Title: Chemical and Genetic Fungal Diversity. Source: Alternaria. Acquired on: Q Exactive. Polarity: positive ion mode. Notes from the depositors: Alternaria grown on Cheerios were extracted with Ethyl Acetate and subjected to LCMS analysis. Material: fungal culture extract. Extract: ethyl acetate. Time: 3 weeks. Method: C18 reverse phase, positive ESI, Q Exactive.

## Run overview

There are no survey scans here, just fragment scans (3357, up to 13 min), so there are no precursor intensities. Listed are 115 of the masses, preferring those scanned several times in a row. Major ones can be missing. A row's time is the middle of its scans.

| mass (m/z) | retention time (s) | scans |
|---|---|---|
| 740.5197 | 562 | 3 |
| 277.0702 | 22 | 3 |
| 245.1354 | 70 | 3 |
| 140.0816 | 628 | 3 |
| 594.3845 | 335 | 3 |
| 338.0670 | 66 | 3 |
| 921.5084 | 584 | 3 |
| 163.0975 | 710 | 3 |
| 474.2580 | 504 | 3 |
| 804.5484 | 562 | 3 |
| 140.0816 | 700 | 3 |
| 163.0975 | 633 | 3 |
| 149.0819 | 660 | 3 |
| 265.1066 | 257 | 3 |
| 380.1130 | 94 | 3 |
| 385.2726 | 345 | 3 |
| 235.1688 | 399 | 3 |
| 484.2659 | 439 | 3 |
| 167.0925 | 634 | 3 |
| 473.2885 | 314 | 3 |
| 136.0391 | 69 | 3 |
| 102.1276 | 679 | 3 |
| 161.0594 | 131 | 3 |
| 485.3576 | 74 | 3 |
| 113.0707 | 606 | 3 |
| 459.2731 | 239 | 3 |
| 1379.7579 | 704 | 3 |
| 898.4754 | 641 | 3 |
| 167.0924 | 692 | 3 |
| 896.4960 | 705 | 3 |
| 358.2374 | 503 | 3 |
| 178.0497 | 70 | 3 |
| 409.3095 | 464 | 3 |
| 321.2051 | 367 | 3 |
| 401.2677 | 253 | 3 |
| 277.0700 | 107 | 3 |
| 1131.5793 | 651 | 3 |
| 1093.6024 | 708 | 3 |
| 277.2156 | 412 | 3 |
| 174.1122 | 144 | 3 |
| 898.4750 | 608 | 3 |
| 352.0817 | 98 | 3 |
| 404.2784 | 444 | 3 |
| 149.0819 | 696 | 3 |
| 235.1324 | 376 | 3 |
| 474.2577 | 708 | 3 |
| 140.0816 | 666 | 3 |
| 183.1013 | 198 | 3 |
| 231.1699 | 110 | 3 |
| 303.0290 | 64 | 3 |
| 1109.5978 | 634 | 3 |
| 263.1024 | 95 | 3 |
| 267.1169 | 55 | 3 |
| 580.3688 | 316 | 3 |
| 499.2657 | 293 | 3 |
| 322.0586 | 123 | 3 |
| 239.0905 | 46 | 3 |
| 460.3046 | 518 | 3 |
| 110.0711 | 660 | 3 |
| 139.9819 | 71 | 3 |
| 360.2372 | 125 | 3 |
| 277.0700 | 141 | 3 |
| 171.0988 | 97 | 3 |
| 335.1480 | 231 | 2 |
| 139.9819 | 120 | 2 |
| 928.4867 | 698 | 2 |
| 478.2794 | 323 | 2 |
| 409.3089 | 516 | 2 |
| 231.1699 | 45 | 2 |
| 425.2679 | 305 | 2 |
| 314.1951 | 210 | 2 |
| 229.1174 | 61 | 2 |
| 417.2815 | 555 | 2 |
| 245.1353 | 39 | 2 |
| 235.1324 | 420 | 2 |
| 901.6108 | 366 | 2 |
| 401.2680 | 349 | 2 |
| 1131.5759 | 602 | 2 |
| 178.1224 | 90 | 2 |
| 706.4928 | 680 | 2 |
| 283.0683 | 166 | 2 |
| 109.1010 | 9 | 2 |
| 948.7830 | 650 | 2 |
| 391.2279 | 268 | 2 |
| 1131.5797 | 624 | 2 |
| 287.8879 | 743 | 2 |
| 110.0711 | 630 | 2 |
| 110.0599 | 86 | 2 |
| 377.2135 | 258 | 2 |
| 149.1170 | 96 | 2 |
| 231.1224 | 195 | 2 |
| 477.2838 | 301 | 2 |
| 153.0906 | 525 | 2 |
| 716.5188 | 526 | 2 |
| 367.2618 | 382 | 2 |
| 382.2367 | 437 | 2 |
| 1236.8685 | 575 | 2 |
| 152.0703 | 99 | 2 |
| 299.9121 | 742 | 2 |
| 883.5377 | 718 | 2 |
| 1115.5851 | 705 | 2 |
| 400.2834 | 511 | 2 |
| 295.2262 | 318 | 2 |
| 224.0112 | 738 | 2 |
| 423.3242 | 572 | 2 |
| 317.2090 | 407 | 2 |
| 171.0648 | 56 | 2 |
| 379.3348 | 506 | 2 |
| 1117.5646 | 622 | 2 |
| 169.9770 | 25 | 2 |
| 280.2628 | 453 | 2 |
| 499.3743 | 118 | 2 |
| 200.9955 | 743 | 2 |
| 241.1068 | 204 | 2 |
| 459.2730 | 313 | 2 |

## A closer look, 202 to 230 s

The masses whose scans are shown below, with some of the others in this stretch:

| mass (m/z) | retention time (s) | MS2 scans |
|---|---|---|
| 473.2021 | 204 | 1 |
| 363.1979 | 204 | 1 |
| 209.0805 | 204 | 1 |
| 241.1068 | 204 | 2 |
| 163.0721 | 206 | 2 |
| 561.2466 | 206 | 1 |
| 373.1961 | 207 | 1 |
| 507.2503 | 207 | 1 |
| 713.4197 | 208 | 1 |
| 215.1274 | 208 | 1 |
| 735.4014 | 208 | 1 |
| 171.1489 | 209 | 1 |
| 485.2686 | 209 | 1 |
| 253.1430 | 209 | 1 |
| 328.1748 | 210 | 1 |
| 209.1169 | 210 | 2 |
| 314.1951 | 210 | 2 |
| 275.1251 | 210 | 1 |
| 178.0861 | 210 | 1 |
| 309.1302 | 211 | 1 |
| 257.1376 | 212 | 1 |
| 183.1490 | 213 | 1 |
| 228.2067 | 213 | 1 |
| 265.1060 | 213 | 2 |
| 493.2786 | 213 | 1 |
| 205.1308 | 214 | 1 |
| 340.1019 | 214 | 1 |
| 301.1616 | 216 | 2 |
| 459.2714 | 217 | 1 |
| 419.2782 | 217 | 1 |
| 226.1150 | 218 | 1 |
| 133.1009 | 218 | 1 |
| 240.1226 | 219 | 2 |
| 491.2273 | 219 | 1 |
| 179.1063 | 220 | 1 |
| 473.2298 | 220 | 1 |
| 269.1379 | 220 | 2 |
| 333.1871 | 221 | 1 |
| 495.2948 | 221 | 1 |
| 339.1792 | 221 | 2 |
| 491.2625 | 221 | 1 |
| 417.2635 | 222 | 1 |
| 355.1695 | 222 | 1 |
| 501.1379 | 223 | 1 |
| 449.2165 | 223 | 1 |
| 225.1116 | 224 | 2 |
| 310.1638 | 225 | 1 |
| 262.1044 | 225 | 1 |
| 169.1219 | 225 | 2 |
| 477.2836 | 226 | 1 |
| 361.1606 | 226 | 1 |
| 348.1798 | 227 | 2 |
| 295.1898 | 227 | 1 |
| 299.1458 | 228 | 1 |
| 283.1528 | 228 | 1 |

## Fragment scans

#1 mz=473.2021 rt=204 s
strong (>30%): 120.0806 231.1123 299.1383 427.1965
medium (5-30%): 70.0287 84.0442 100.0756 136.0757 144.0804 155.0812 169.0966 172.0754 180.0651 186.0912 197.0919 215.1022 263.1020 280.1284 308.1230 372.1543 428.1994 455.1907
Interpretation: Ion C23H29N4O7+, likely [M+H]+ of C23H28N4O7; structure open.
Fragment ions: 70.0287 C3H4NO+; 84.0442 C4H6NO+; 100.0756 C5H10NO+; 120.0806 C8H10N+; 136.0757 C8H10NO+; 144.0804 C10H10N+; 155.0812 C7H11N2O2+; 169.0966 C8H13N2O2+; 172.0754 C11H10NO+; 180.0651 C9H10NO3+; 186.0912 C12H12NO+; 197.0919 C9H13N2O3+; 215.1022 C9H15N2O4+; 231.1123 C13H15N2O2+; 263.1020 C13H15N2O4+; 280.1284 C13H18N3O4+; 299.1383 C17H19N2O3+; 308.1230 C14H18N3O5+; 372.1543 C19H22N3O5+; 427.1965 C22H27N4O5+ (CH2O2 lost); 455.1907 C23H27N4O6+ (H2O lost)

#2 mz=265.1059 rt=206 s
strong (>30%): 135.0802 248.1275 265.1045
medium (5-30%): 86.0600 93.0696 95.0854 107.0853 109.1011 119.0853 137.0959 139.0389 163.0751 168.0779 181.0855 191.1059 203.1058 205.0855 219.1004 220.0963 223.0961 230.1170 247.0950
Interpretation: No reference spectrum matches. No confident formula. Precursor loses H2O to 247.0950, C2H2O to 223.0961, CH2O2 to 219.1004, C2H2O3 to 191.1059. Fragments with one fitting formula: 139.0389 C7H7O3+, 137.0959 C9H13O+, 135.0802 C9H11O+, 119.0853 C9H11+, 109.1011 C8H13+, 107.0853 C8H11+, 95.0854 C7H11+, 93.0696 C7H9+, 86.0600 C4H8NO+.

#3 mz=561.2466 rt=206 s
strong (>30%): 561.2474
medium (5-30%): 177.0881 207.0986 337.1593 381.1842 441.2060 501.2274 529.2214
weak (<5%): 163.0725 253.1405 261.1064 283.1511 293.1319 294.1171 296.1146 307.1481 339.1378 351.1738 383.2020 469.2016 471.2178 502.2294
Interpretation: Tentative composition C20H38N6NaO11+. Another ion of the same compound would help confirm this.
Fragment ions: 261.1064 C9H14N6NaO2+; 307.1481 C11H20N6NaO3+; 381.1842 C14H26N6NaO5+; 501.2274 C18H34N6NaO9+ (C2H4O2 lost); 529.2214 C19H34N6NaO10+ (CH4O lost); 561.2474 C20H38N6NaO11+ (precursor)

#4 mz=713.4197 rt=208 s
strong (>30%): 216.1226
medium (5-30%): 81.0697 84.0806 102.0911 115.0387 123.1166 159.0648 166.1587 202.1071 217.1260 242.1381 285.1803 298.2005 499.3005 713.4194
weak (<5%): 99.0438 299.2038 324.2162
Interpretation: Tentative composition C36H61N2O12+.
Fragment ions: 81.0697 C6H9+; 84.0806 C5H10N+; 102.0911 C5H12NO+; 115.0387 C5H7O3+; 123.1166 C9H15+; 159.0648 C7H11O4+; 166.1587 C11H20N+; 202.1071 C9H16NO4+; 216.1226 C10H18NO4+; 242.1381 C12H20NO4+; 285.1803 C14H25N2O4+; 298.2005 C16H28NO4+; 499.3005 C25H43N2O8+; 713.4194 C36H61N2O12+ (precursor)

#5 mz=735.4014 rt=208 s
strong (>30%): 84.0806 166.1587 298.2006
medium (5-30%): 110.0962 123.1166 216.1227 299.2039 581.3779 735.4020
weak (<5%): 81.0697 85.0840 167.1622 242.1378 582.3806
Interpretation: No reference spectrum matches. No confident formula. Fragments with one fitting formula: 166.1587 C11H20N+, 123.1166 C9H15+, 110.0962 C7H12N+, 84.0806 C5H10N+.

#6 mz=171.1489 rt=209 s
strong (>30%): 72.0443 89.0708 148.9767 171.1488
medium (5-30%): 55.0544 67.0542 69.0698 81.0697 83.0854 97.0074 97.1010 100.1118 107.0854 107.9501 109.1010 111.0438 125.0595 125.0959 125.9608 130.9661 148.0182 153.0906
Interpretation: [M+H]+ of C9H18N2O; a weak lead is 3-Cyclohexyl-1,1-dimethylurea, CN(C)C(=O)NC1CCCCC1 or something close to it.
Fragment ions: 55.0544 C4H7+; 67.0542 C5H7+; 69.0698 C5H9+; 72.0443 C3H6NO+ (C6H13N lost); 81.0697 C6H9+ (C3H10N2O lost); 83.0854 C6H11+ (C3H8N2O lost); 89.0708 C3H9N2O+ (C6H10 lost); 97.1010 C7H13+ (C2H6N2O lost); 100.1118 C6H14N+ (C3H5NO lost); 107.0854 C8H11+; 109.1010 C8H13+ (CH6N2O lost); 125.0959 C8H13O+ (CH6N2 lost); 171.1488 C9H19N2O+ (precursor)
Ranked candidates for C9H18N2O [M+H]+: 3-Cyclohexyl-1,1-dimethylurea, CN(C)C(=O)NC1CCCCC1 (0.48); other (0.52)

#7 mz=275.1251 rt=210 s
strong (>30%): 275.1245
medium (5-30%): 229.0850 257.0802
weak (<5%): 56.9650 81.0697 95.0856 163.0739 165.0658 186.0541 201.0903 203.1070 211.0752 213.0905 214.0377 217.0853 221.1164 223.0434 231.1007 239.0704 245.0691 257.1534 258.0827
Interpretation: Tentative composition C14H20NaO4+. Another ion of the same compound would help confirm this.

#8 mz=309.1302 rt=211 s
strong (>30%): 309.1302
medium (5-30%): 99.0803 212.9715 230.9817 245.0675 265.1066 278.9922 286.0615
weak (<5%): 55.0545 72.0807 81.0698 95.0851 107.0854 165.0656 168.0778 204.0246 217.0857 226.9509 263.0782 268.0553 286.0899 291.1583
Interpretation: Tentative composition C14H22NaO6+. Another ion of the same compound would help confirm this.

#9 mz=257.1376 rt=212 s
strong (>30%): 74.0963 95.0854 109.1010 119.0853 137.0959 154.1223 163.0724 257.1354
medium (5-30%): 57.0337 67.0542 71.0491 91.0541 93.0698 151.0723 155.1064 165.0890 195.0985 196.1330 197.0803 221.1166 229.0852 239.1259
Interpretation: Tentative composition C13H21O5+.
Fragment ions: 57.0337 C3H5O+; 67.0542 C5H7+; 71.0491 C4H7O+; 91.0541 C7H7+; 93.0698 C7H9+; 95.0854 C7H11+; 109.1010 C8H13+; 119.0853 C9H11+; 137.0959 C9H13O+; 155.1064 C9H15O2+; 197.0803 C10H13O4+ (C3H8O lost); 221.1166 C13H17O3+ (2 H2O lost); 257.1354 C13H21O5+ (precursor)
Ranked candidates for C13H20O5 [M+H]+: 4-(1-ethoxycarbonyl-2-oxocyclohexyl)butanoic acid, CCOC(=O)C1(CCCC(=O)O)CCCCC1=O (0.05); 3-(1-ethoxycarbonyl-2-oxocycloheptyl)propanoic acid, CCOC(=O)C1(CCC(=O)O)CCCCCC1=O (0.04); COC(=O)C(C)CC1(C(=O)OC)CCCCC1=O (0.03); other (0.88)

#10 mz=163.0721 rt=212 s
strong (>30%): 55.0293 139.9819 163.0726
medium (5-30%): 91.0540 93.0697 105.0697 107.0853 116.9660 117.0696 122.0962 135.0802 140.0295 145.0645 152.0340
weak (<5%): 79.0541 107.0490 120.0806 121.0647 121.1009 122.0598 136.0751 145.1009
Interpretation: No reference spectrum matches. No confident formula. Fragments with one fitting formula: 122.0598 C7H8NO+, 121.0647 C8H9O+, 107.0853 C8H11+, 107.0490 C7H7O+, 93.0697 C7H9+, 91.0540 C7H7+, 79.0541 C6H7+, 55.0293 C2H3N2+.

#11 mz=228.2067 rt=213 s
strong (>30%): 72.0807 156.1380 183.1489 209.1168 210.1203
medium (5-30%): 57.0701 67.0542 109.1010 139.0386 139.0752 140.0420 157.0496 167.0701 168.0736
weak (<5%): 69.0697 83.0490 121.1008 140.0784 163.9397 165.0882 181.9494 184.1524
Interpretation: Ion formula C12H26N3O+; adduct and structure open. This scan alone may not settle the call.
Fragment ions: 57.0701 C4H9+; 67.0542 C5H7+; 72.0807 C4H10N+; 83.0490 C5H7O+; 109.1010 C8H13+; 156.1380 C9H18NO+ (C3H8N2 lost); 183.1489 C10H19N2O+ (C2H7N lost)

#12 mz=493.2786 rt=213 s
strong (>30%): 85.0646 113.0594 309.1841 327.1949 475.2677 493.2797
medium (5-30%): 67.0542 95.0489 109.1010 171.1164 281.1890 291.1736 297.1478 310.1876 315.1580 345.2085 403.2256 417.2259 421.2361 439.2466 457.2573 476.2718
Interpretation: Ion C27H41O8+, likely [M+H]+ of C27H40O8; structure open.
Fragment ions: 67.0542 C5H7+; 85.0646 C5H9O+; 95.0489 C6H7O+; 109.1010 C8H13+; 113.0594 C6H9O2+; 171.1164 C13H15+; 281.1890 C20H25O+; 315.1580 C19H23O4+; 327.1949 C21H27O3+; 403.2256 C27H31O3+; 417.2259 C24H33O6+ (C3H8O2 lost); 421.2361 C27H33O4+; 439.2466 C27H35O5+ (3 H2O lost); 457.2573 C27H37O6+ (2 H2O lost); 475.2677 C27H39O7+ (H2O lost); 493.2797 C27H41O8+ (precursor)

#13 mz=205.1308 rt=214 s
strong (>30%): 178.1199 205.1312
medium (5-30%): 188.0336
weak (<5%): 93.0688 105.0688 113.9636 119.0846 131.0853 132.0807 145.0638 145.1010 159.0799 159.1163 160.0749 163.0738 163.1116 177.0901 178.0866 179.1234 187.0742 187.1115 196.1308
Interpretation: Tentative composition C10H18N2NaO+. This scan alone may not settle the call.
Fragment ions: 132.0807 C9H10N+; 178.1199 C9H17NNaO+ (HCN lost); 205.1312 C10H18N2NaO+ (precursor)

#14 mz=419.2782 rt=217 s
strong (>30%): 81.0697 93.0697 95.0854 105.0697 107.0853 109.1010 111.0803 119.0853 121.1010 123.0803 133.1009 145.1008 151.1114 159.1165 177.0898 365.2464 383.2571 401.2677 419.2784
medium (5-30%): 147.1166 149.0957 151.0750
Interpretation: Ion C25H39O5+, likely [M+H]+ of C25H38O5; structure open.
Fragment ions: 81.0697 C6H9+; 93.0697 C7H9+; 95.0854 C7H11+; 105.0697 C8H9+; 107.0853 C8H11+; 109.1010 C8H13+; 111.0803 C7H11O+; 119.0853 C9H11+; 121.1010 C9H13+; 123.0803 C8H11O+; 133.1009 C10H13+; 145.1008 C11H13+; 147.1166 C11H15+; 149.0957 C10H13O+; 151.0750 C9H11O2+; 151.1114 C10H15O+; 159.1165 C12H15+; 177.0898 C11H13O2+; 365.2464 C25H33O2+ (3 H2O lost); 383.2571 C25H35O3+ (2 H2O lost); 401.2677 C25H37O4+ (H2O lost); 419.2784 C25H39O5+ (precursor)

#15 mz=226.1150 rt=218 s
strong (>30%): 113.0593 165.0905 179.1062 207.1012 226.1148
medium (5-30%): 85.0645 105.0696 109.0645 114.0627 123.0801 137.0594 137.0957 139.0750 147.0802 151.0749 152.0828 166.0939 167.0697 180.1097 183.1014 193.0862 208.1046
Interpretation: Ion C12H17O4+, likely [M+H]+ of C12H16O4; structure open. The selected precursor is its M+1 isotope peak.

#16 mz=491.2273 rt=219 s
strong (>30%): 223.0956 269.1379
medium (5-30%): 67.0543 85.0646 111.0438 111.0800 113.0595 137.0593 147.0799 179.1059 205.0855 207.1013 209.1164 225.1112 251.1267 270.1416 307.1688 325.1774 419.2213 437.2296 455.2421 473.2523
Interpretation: Tentative composition C26H35O9+.
Fragment ions: 67.0543 C5H7+; 85.0646 C5H9O+; 111.0438 C6H7O2+; 111.0800 C7H11O+; 113.0595 C6H9O2+; 137.0593 C8H9O2+; 147.0799 C10H11O+; 179.1059 C11H15O2+; 205.0855 C12H13O3+; 207.1013 C12H15O3+; 209.1164 C12H17O3+; 223.0956 C12H15O4+; 225.1112 C12H17O4+; 251.1267 C14H19O4+; 269.1379 C14H21O5+; 307.1688 C21H23O2+

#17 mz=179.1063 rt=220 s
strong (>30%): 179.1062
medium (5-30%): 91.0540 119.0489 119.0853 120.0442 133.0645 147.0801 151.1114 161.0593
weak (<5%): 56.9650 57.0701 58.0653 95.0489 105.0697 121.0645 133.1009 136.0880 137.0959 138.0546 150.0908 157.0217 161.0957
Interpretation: Ion formula C11H15O2+; adduct and structure open.
Fragment ions: 57.0701 C4H9+; 91.0540 C7H7+ (C4H8O2 lost); 95.0489 C6H7O+ (C5H8O lost); 105.0697 C8H9+ (C3H6O2 lost); 119.0489 C8H7O+ (C3H8O lost); 119.0853 C9H11+ (C2H4O2 lost); 121.0645 C8H9O+ (C3H6O lost); 133.0645 C9H9O+ (C2H6O lost); 133.1009 C10H13+ (CH2O2 lost); 136.0880 C9H12O+•; 137.0959 C9H13O+ (C2H2O lost); 147.0801 C10H11O+ (CH4O lost); 151.1114 C10H15O+ (CO lost); 161.0957 C11H13O+ (H2O lost); 179.1062 C11H15O2+ (precursor)

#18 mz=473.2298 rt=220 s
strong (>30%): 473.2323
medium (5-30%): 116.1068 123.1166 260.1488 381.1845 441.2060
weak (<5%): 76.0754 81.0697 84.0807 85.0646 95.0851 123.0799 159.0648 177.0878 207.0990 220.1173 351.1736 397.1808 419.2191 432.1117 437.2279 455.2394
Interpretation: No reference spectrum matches. No confident formula. Fragments with one fitting formula: 159.0648 C7H11O4+, 123.1166 C9H15+, 123.0799 C8H11O+, 116.1068 C6H14NO+, 95.0851 C7H11+, 85.0646 C5H9O+, 84.0807 C5H10N+, 81.0697 C6H9+, 76.0754 C3H10NO+.

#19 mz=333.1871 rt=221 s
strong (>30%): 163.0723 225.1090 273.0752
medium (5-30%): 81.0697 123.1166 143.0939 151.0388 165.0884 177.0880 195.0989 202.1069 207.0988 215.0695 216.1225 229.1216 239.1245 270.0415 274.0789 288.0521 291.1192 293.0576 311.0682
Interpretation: Tentative composition C12H25N6O5+.

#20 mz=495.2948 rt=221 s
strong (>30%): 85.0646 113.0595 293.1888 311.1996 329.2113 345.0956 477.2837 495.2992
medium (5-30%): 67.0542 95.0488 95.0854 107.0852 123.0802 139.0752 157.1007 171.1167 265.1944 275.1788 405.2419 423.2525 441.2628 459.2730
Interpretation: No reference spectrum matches. Formula candidates: C27H43O8+ 0.84; C28H39N4O4+ 0.09. If C27H43O8+: assigned product ions: 477.2837 C27H41O7+, 459.2730 C27H39O6+, 441.2628 C27H37O5+, 423.2525 C27H35O4+, 405.2419 C27H33O3+, 329.2113 C21H29O3+, 265.1944 C20H25+, 171.1167 C13H15+, 157.1007 C12H13+, 139.0752 C8H11O2+, 123.0802 C8H11O+, 113.0595 C6H9O2+, 107.0852 C8H11+, 95.0854 C7H11+, 95.0488 C6H7O+, 85.0646 C5H9O+, 67.0542 C5H7+. Precursor loses H2O to 477.2837, 2 H2O to 459.2730, 3 H2O to 441.2628.

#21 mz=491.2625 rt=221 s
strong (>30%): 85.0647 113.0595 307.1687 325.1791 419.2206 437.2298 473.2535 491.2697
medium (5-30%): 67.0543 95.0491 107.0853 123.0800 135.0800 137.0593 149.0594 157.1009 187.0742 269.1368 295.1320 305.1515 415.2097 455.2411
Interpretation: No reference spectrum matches. No confident formula. Precursor loses 2 H2O to 455.2411. Fragments with one fitting formula: 157.1009 C12H13+, 135.0800 C9H11O+, 123.0800 C8H11O+, 113.0595 C6H9O2+, 107.0853 C8H11+, 95.0491 C6H7O+, 85.0647 C5H9O+, 67.0543 C5H7+.

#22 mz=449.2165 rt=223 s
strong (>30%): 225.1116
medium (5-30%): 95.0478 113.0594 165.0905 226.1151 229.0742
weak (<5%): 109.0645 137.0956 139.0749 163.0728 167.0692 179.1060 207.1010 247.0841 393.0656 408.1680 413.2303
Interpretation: Ion formula C24H33O8+; adduct and structure open.
Fragment ions: 113.0594 C6H9O2+; 165.0905 C10H13O2+; 207.1010 C12H15O3+; 225.1116 C12H17O4+

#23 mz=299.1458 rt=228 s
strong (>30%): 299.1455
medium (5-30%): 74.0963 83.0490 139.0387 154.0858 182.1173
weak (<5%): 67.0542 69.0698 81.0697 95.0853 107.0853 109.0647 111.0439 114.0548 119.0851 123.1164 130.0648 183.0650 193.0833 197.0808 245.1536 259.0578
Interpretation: Ion formula C13H24NaO6+; adduct and structure open. Another ion of the same compound would help confirm this.
Fragment ions: 67.0542 C5H7+; 69.0698 C5H9+; 81.0697 C6H9+; 83.0490 C5H7O+; 95.0853 C7H11+; 107.0853 C8H11+; 109.0647 C7H9O+; 111.0439 C6H7O2+; 119.0851 C9H11+; 123.1164 C9H15+; 139.0387 C7H7O3+; 193.0833 C9H14NaO3+; 197.0808 C10H13O4+; 299.1455 C13H24NaO6+ (precursor)

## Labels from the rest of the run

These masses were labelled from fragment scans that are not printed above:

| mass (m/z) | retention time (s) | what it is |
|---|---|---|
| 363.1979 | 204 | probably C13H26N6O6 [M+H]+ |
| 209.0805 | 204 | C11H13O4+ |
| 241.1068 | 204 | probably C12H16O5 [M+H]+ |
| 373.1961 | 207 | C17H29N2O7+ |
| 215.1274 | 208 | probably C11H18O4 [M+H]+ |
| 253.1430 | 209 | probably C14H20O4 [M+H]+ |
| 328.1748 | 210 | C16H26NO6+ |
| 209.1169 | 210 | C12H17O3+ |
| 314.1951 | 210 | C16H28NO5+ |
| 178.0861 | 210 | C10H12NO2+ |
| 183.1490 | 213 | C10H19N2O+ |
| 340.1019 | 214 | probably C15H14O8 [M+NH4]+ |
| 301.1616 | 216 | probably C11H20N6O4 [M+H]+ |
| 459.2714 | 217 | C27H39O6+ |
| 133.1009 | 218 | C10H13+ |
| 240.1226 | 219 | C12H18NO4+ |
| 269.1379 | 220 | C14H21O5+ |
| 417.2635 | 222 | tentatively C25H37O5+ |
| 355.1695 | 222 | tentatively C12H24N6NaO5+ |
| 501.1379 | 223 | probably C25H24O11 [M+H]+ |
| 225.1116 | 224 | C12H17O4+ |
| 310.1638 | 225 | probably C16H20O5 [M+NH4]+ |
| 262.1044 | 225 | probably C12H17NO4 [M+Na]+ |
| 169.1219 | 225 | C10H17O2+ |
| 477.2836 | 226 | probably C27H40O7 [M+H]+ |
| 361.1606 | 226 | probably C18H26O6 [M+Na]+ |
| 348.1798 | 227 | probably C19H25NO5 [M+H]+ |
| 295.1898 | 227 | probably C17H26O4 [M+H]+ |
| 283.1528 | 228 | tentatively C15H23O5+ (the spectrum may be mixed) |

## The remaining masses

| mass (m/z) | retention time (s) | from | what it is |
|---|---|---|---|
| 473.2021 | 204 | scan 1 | probably C23H28N4O7 [M+H]+ |
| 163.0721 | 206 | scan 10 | not assigned |
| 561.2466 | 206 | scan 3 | tentatively C20H38N6NaO11+ |
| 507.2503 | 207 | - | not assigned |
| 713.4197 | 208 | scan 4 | tentatively C36H61N2O12+ |
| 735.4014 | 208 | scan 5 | not assigned |
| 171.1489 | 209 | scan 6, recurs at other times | tentatively 3-Cyclohexyl-1,1-dimethylurea or an isomer, C9H18N2O [M+H]+ (perhaps background, or a peak's tail) |
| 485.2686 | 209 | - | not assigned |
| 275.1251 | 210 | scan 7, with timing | probably [M+Na]+ of the molecule that gives 253.1430 (C14H20O4) |
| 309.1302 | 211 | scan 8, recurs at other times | tentatively C14H22NaO6+ (perhaps background, or a peak's tail) |
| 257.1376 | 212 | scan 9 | tentatively C13H21O5+ |
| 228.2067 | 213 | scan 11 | probably C12H26N3O+ |
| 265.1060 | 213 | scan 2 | not assigned |
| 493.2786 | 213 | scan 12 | probably C27H40O8 [M+H]+ |
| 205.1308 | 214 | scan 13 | tentatively C10H18N2NaO+ |
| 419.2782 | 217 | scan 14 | probably C25H38O5 [M+H]+ |
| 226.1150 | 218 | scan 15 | perhaps an isotope peak of C12H17O4+ |
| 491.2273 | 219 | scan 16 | tentatively C26H35O9+ |
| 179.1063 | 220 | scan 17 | C11H15O2+ |
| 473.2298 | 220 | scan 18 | not assigned |
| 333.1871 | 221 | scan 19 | tentatively C12H25N6O5+ |
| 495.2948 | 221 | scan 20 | not assigned |
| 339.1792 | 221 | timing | probably [M+H]+ of the molecule that gives 361.1606 (C18H26O6) |
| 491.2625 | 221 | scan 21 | not assigned |
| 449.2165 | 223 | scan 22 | C24H33O8+ |
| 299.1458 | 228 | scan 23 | probably C13H24NaO6+ |

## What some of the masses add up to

- At 209 s, 2 masses probably come from one molecule, C14H20O4: 253.1430 [M+H]+ and 275.1251 [M+Na]+.
- At 226 s, 2 masses probably come from one molecule, C18H26O6: 361.1606 [M+Na]+ and 339.1792 [M+H]+.